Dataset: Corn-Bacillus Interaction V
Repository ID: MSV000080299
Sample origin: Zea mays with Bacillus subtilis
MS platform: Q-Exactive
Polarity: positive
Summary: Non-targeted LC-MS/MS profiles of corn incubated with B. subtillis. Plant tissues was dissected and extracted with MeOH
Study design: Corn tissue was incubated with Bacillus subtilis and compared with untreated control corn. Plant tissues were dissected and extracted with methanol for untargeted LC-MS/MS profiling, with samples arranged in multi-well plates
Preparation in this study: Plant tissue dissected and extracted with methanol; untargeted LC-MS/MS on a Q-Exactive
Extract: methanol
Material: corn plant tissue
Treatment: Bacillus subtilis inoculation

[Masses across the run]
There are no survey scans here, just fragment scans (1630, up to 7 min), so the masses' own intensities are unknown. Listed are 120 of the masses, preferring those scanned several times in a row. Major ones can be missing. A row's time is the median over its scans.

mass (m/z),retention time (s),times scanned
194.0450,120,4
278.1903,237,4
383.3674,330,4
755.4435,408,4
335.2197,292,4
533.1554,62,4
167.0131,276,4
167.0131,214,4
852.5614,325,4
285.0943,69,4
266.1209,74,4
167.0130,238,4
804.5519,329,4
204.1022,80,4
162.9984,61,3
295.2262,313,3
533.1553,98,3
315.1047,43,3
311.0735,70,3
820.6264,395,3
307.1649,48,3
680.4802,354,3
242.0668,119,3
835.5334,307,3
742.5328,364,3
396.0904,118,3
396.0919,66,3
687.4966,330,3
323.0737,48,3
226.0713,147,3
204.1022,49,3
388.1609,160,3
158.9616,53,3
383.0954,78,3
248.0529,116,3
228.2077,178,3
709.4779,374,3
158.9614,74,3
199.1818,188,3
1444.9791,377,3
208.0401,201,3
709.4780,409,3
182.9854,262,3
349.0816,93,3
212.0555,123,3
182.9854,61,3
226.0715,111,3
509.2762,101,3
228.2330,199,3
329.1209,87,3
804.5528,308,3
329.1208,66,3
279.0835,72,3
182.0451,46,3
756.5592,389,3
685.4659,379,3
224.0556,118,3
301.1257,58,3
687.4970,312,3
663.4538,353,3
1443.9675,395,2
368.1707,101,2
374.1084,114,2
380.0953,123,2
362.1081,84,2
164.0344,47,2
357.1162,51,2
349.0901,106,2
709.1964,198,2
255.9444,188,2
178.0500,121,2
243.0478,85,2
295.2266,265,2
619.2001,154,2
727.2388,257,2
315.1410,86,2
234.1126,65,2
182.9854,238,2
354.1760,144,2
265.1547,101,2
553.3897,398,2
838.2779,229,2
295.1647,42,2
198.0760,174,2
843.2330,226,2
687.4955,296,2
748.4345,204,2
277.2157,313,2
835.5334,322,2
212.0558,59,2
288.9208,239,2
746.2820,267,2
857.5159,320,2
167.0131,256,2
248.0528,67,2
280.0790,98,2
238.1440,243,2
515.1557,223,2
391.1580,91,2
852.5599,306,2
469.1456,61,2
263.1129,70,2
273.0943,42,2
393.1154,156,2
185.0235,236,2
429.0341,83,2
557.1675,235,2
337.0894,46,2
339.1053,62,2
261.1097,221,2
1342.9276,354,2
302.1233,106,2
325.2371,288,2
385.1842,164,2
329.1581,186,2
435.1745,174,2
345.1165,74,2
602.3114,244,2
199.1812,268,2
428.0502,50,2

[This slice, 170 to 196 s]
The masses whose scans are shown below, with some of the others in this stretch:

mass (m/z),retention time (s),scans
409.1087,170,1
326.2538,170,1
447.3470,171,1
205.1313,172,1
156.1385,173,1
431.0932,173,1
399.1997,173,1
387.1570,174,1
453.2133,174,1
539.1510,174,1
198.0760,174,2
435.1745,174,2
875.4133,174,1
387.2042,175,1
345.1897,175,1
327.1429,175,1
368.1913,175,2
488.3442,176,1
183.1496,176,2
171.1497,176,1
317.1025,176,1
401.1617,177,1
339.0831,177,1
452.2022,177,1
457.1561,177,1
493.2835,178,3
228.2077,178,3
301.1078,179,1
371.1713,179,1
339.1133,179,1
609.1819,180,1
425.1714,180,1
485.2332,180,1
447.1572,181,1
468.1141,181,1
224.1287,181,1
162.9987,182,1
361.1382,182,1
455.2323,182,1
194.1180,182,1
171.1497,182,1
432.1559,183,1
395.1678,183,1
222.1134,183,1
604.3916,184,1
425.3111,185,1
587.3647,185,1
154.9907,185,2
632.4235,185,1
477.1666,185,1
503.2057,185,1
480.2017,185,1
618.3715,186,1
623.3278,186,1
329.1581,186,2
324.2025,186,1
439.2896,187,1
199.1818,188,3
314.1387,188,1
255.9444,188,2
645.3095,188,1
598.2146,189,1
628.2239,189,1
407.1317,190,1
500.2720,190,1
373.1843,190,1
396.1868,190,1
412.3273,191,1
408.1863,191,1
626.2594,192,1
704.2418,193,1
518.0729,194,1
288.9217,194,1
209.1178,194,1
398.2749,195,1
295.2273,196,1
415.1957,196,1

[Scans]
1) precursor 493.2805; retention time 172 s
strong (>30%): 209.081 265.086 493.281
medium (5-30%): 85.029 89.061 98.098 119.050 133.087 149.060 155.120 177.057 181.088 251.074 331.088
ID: Ion C28H37N4O4+, likely [M+H]+ of C28H36N4O4; structure open. This scan alone may not settle the call.
Peak assignments: 85.029 C4H5O2+; 149.060 C9H9O2+; 177.057 C13H7N+•; 181.088 C13H11N+•; 209.081 C11H13O4+; 265.086 C17H13O3+; 493.281 C28H37N4O4+ (precursor)
Ranked candidates for C28H36N4O4 [M+H]+: O=C1C2c3cc(ccc3OC2c2ccc(O)cc2)C2CC(O)=NCCCN1CCCCNCCCN2: 28%; O=C1CC2NCCCNCCCCN(CCCN1)C(=O)C=Cc1ccc(O)c(c1)Oc1ccc2cc1: 8%; O=C1CC2NCCCNCCCCN(CCCN1)C(=O)C1c3c(cccc32)OC1c1ccc(O)cc1: 4%; none of these: 60%

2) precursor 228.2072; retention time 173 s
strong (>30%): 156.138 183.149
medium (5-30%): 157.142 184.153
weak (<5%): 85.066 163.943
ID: Ion formula probably C12H26N3O+.
Peak assignments: 156.138 C9H18NO+ (loss of C3H8N2); 183.149 C10H19N2O+ (loss of C2H7N)

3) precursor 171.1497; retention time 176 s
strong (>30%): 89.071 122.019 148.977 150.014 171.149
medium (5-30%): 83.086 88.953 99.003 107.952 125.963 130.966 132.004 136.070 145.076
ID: Ion formula probably C9H19N2O+. This spectrum alone may not be enough to confirm it. Much of the strong signal is not assigned to this ion.

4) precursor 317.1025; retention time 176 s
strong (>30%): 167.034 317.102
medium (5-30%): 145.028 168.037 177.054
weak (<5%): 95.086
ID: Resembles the [M+H]+ spectrum of 5-hydroxy-7-methoxy-2-phenyl-2,3-dihydrochromen-4-one (COc1cc(O)c2c(c1)OC(c1ccccc1)CC2=O, m/z 271.0965); the precursor differs by +CH2O2. That gives C17H16O6 ([M+H]+). The formula is firmer than the structure.
Peak assignments: 167.034 C8H7O4+ (loss of C9H10O2); 177.054 C10H9O3+ (loss of C7H8O3); 317.102 C17H17O6+ (precursor)

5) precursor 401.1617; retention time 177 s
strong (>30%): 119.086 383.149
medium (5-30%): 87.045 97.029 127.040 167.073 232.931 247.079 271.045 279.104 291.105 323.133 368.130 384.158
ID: Fragments with one fitting formula: 127.040 C6H7O3+, 119.086 C9H11+, 97.029 C5H5O2+, 87.045 C4H7O2+.

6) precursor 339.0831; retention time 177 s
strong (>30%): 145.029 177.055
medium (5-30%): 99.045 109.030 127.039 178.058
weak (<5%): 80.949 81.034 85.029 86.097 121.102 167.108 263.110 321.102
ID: Appears at about the same time as scan 4, and together they fit one molecule, C17H16O6, as [M+H]+ there and [M+Na]+ here. The ion is then C17H16NaO6+.
Peak assignments: 81.034 C5H5O+; 99.045 C5H7O2+; 127.039 C6H7O3+; 145.029 C9H5O2+ (loss of C8H11NaO4); 177.055 C10H9O3+ (loss of C7H7NaO3)

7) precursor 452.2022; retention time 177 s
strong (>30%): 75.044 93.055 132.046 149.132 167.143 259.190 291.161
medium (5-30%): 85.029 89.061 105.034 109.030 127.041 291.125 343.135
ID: Ion formula probably C21H30N3O8+. This scan alone may not settle the call.
Peak assignments: 75.044 C3H7O2+; 85.029 C4H5O2+; 89.061 C4H9O2+; 93.055 C3H9O3+; 105.034 C7H5O+; 127.041 C9H5N+•; 149.132 C11H17+; 167.143 C11H19O+; 291.125 C19H17NO2+•; 291.161 C20H21NO+•
Ranked candidates for C21H26N2O8 [M+NH4]+: O=C(Nc1ccc(Cc2ccc(NC(=O)OCC(O)CO)cc2)cc1)OCC(O)CO (in silico): 12%; none of these: 88%

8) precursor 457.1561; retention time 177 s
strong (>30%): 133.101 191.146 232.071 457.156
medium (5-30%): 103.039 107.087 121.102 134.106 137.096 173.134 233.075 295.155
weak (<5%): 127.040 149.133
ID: Ion formula probably C21H26N2NaO8+. Another ion of the same compound would help confirm this.
Peak assignments: 103.039 C4H7O3+; 133.101 C10H13+; 137.096 C9H13O+; 149.133 C11H17+; 232.071 C11H13NaO4+•; 295.155 C16H23O5+ (loss of C5H3N2NaO3); 457.156 C21H26N2NaO8+ (precursor)

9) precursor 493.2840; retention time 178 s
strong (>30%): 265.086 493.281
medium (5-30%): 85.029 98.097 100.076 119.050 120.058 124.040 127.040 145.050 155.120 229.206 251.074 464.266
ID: Fragments with one fitting formula: 100.076 C5H10NO+, 98.097 C6H12N+, 85.029 C4H5O2+.

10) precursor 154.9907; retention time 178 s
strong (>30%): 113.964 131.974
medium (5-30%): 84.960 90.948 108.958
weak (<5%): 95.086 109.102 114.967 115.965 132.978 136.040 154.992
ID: Reads as inorganic or metal-containing ion.

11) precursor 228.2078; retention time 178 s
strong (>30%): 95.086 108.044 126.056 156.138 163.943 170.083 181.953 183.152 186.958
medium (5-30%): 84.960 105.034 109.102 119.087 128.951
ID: Ion formula probably C12H26N3O+. This scan alone may not settle the call.

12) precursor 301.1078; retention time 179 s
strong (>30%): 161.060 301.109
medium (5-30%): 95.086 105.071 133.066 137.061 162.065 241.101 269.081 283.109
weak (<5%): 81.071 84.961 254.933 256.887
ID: Mass differences fit CH4O to 269.081. Fragments with one fitting formula: 95.086 C7H11+.

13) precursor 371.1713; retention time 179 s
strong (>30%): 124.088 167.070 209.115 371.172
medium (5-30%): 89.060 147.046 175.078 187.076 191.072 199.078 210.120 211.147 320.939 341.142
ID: Fragments with one fitting formula: 89.060 C4H9O2+.

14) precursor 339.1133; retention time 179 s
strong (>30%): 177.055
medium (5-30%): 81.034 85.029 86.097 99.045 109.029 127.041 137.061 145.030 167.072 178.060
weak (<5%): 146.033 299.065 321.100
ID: Fragments with one fitting formula: 137.061 C8H9O2+, 109.029 C6H5O2+, 99.045 C5H7O2+, 86.097 C5H12N+, 85.029 C4H5O2+, 81.034 C5H5O+.

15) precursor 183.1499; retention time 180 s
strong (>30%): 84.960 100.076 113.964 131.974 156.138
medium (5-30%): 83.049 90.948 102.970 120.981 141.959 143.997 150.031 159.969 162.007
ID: Composition C10H19N2O+; not identified further. This scan alone may not settle the call. Much of the strong signal is not assigned to this ion.

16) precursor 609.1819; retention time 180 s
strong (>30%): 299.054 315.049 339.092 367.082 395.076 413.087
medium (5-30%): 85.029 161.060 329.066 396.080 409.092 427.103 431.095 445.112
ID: Composition C28H33O15+; not identified further. Class: Flavonoids.
Peak assignments: 85.029 C4H5O2+; 161.060 C10H9O2+; 299.054 C16H11O6+; 315.049 C16H11O7+; 329.066 C17H13O7+; 339.092 C12H19O11+; 367.082 C20H15O7+; 413.087 C21H17O9+ (loss of C7H16O6); 427.103 C22H19O9+ (loss of C6H14O6); 431.095 C21H19O10+ (loss of C7H14O5); 445.112 C22H21O10+ (loss of C6H12O5)

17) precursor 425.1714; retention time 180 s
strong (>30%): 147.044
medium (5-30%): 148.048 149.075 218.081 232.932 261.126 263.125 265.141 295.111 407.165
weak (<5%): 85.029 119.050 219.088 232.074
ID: No annotation.

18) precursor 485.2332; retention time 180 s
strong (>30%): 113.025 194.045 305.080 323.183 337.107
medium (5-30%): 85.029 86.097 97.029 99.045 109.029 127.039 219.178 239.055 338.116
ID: Fragments with one fitting formula: 127.039 C6H7O3+, 109.029 C6H5O2+, 99.045 C5H7O2+, 97.029 C5H5O2+, 86.097 C5H12N+, 85.029 C4H5O2+.

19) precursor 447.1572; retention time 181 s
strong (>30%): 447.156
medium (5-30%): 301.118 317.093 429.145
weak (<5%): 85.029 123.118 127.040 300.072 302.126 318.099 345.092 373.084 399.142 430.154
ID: Ion formula probably C20H28N2NaO6S+. This scan alone may not settle the call.
Peak assignments: 85.029 C4H5O2+; 123.118 C9H15+; 127.040 C6H7O3+; 317.093 C14H18N2NaO3S+ (loss of C6H10O3); 345.092 C17H17N2O4S+; 373.084 C16H18N2NaO5S+ (loss of C4H10O); 429.145 C20H26N2NaO5S+ (loss of H2O); 447.156 C20H28N2NaO6S+ (precursor)

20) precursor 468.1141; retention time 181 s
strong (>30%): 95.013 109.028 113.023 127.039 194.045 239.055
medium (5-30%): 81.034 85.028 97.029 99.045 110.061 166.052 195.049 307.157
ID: Ion formula probably C20H22NO12+.
Peak assignments: 81.034 C5H5O+; 85.028 C4H5O2+; 95.013 C5H3O2+; 97.029 C5H5O2+; 99.045 C5H7O2+; 109.028 C6H5O2+; 113.023 C5H5O3+; 127.039 C6H7O3+; 194.045 C9H8NO4+; 239.055 C11H11O6+
Ranked candidates for C20H21NO12 [M+H]+: COc1ccc2c(c1)OC(OC1OC(COC(=O)c3ccco3)C(O)C(O)C1O)C(=O)N2O (in silico): 14%; none of these: 86%

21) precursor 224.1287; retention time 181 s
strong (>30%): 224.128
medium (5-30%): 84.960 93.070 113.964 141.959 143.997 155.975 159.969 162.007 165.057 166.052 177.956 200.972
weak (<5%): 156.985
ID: Ion formula probably C12H18NO3+. This spectrum alone may not be enough to confirm it. Much of the strong signal is not assigned to this ion.

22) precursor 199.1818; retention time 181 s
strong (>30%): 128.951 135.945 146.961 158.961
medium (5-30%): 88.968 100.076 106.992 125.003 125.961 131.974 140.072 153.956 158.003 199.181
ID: Ion formula probably C11H23N2O+. This spectrum alone may not be enough to confirm it. Much of the strong signal is not assigned to this ion.

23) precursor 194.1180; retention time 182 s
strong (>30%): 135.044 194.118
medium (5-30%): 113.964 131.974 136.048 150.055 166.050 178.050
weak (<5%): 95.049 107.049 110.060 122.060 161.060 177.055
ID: Ion C11H16NO2+, likely [M+H]+ of C11H15NO2; structure open.
Peak assignments: 95.049 C6H7O+ (loss of C5H9NO); 107.049 C7H7O+ (loss of C4H9NO); 110.060 C6H8NO+ (loss of C5H8O); 122.060 C7H8NO+ (loss of C4H8O); 135.044 C8H7O2+ (loss of C3H9N); 150.055 C8H8NO2+ (loss of C3H8); 194.118 C11H16NO2+ (precursor)

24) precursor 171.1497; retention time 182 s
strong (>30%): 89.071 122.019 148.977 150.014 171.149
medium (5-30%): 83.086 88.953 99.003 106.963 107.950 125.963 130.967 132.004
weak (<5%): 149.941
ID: Ion formula probably C9H19N2O+. This spectrum alone may not be enough to confirm it. Much of the strong signal is not assigned to this ion.

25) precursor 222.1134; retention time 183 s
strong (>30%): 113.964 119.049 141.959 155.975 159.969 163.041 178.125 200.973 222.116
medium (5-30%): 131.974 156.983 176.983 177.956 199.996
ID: Unknown.

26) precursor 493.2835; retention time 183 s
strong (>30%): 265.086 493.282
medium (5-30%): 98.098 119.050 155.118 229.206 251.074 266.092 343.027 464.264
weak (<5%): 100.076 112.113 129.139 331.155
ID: Ion C28H37N4O4+, likely [M+H]+ of C28H36N4O4; structure open. This scan alone may not settle the call.
Peak assignments: 100.076 C5H10NO+; 112.113 C7H14N+; 119.050 C8H7O+; 129.139 C7H17N2+; 155.118 C8H15N2O+; 265.086 C17H13O3+; 331.155 C20H19N4O+ (loss of C8H18O3); 493.282 C28H37N4O4+ (precursor)
Ranked candidates for C28H36N4O4 [M+H]+: O=C1C2c3cc(ccc3OC2c2ccc(O)cc2)C2CC(O)=NCCCN1CCCCNCCCN2: 27%; O=C1CC2NCCCCNCCCN(CCCN1)C(=O)C1c3cc2ccc3OC1c1ccc(O)cc1: 6%; O=C1CC2NCCCNCCCCN(CCCN1)C(=O)C=Cc1ccc(O)c(c1)Oc1ccc2cc1: 6%; O=C1CC2NCCCNCCCCN(CCCN1)C(=O)C1c3c(cccc32)OC1c1ccc(O)cc1: 5%; none of these: 56%

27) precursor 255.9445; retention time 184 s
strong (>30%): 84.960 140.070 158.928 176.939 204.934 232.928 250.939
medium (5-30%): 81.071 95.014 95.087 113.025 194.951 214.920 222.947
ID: Reads as inorganic or metal-containing ion.

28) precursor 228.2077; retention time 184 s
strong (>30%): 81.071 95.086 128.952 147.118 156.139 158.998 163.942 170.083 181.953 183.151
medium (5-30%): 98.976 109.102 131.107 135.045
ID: Ion formula probably C12H26N3O+. This scan alone may not settle the call.

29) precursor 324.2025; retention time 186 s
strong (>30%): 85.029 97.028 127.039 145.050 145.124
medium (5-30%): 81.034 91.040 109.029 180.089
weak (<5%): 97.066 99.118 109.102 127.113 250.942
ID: Ion C14H30NO7+, likely [M+NH4]+ of C14H26O7; structure open.
Peak assignments: 81.034 C5H5O+; 85.029 C4H5O2+; 91.040 C3H7O3+; 97.028 C5H5O2+; 97.066 C6H9O+; 99.118 C7H15+; 109.029 C6H5O2+; 127.039 C6H7O3+; 145.050 C6H9O4+

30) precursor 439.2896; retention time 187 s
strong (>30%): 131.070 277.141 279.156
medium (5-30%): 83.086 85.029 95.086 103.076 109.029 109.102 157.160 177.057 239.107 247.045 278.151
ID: Fragments with one fitting formula: 109.102 C8H13+, 109.029 C6H5O2+, 103.076 C5H11O2+, 95.086 C7H11+, 85.029 C4H5O2+, 83.086 C6H11+.

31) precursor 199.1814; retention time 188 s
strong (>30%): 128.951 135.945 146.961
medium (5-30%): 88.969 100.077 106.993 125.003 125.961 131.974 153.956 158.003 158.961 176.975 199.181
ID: Ion formula probably C11H23N2O+. This spectrum alone may not be enough to confirm it. Much of the strong signal is not assigned to this ion.

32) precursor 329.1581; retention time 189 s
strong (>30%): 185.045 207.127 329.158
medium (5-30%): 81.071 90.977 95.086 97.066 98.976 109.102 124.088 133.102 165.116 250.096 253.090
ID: Appears at about the same time as scan 29, and the two masses fit one molecule, C14H26O7, as [M+NH4]+ there and [M+Na]+ here. The ion is then C14H26NaO7+.

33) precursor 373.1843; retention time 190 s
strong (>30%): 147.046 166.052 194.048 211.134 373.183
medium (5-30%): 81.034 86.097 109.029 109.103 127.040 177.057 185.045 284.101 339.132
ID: Fragments with one fitting formula: 109.029 C6H5O2+, 86.097 C5H12N+, 81.034 C5H5O+. Commonly read as 86.097 (leucine or isoleucine immonium), though other structures fit.

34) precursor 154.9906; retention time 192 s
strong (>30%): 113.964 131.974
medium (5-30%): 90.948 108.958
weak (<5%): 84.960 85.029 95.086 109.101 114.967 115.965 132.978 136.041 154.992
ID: Reads as inorganic or metal-containing ion.

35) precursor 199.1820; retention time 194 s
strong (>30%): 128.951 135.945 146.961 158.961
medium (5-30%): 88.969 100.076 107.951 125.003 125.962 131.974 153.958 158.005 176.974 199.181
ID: Unassigned.

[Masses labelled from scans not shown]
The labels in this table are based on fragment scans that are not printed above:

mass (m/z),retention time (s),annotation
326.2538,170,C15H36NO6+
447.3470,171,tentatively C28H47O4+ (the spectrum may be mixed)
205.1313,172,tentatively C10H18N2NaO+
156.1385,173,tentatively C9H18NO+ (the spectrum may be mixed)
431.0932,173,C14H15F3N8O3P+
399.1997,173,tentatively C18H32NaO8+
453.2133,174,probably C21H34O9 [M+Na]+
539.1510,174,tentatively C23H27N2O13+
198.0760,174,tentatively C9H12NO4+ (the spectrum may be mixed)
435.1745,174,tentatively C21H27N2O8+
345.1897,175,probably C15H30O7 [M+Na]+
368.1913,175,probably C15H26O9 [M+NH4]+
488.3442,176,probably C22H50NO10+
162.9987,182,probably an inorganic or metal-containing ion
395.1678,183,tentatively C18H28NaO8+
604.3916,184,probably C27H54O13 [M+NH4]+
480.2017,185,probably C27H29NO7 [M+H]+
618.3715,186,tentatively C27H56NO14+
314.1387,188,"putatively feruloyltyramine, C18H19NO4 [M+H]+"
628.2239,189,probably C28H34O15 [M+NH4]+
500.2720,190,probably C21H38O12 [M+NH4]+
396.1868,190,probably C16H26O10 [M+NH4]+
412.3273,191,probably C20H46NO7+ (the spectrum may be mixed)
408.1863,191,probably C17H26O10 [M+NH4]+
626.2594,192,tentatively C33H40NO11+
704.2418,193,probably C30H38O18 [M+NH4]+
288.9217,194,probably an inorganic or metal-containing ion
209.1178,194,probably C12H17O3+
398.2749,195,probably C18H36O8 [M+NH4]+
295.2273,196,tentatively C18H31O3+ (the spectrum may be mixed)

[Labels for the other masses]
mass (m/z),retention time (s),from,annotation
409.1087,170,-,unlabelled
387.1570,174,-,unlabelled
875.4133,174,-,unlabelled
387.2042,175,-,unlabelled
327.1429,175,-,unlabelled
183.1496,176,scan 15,probably C10H19N2O+ (the spectrum may be mixed)
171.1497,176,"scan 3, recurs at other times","tentatively C9H19N2O+ (the spectrum may be mixed) (perhaps background, or a peak's tail)"
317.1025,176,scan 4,probably C17H16O6 [M+H]+
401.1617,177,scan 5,unlabelled
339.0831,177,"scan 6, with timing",probably [M+Na]+ of the molecule that gives 317.1025 (C17H16O6)
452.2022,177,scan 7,tentatively C21H30N3O8+
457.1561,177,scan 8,tentatively C21H26N2NaO8+
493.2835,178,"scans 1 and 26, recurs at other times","probably C28H36N4O4 [M+H]+ (perhaps background, or a peak's tail)"
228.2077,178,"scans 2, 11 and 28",tentatively C12H26N3O+
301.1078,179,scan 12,unlabelled
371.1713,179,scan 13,unlabelled
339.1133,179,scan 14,unlabelled
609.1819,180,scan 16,C28H33O15+
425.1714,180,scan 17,unlabelled
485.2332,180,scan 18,unlabelled
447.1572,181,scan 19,tentatively C20H28N2NaO6S+
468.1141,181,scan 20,tentatively C20H22NO12+
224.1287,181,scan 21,tentatively C12H18NO3+ (the spectrum may be mixed)
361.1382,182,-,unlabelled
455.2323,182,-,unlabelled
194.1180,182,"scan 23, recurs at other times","probably C11H15NO2 [M+H]+ (perhaps background, or a peak's tail)"
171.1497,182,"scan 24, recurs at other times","tentatively C9H19N2O+ (the spectrum may be mixed) (perhaps background, or a peak's tail)"
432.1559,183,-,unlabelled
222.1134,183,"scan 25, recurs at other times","unlabelled (perhaps background, or a peak's tail)"
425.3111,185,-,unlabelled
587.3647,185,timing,probably [M+H]+ of the molecule that gives 604.3916 (C27H54O13)
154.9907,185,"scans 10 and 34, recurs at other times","probably an inorganic or metal-containing ion (perhaps background, or a peak's tail)"
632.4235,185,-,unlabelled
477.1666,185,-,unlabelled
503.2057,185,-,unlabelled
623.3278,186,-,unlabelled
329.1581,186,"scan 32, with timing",probably [M+Na]+ of the molecule that gives 324.2025 (C14H26O7)
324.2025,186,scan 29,probably C14H26O7 [M+NH4]+
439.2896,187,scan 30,unlabelled
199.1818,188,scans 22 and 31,tentatively C11H23N2O+ (the spectrum may be mixed)
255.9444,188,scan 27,probably an inorganic or metal-containing ion
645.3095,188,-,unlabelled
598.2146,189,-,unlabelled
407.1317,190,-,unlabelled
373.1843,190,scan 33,unlabelled
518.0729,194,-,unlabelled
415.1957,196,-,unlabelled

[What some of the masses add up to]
- At 176 s, 2 masses probably come from one molecule, C17H16O6: 317.1025 [M+H]+ and 339.0831 [M+Na]+.
- At 184 s, 2 masses probably come from one molecule, C27H54O13: 604.3916 [M+NH4]+ and 587.3647 [M+H]+.
- At 186 s, 2 masses probably come from one molecule, C14H26O7: 324.2025 [M+NH4]+ and 329.1581 [M+Na]+.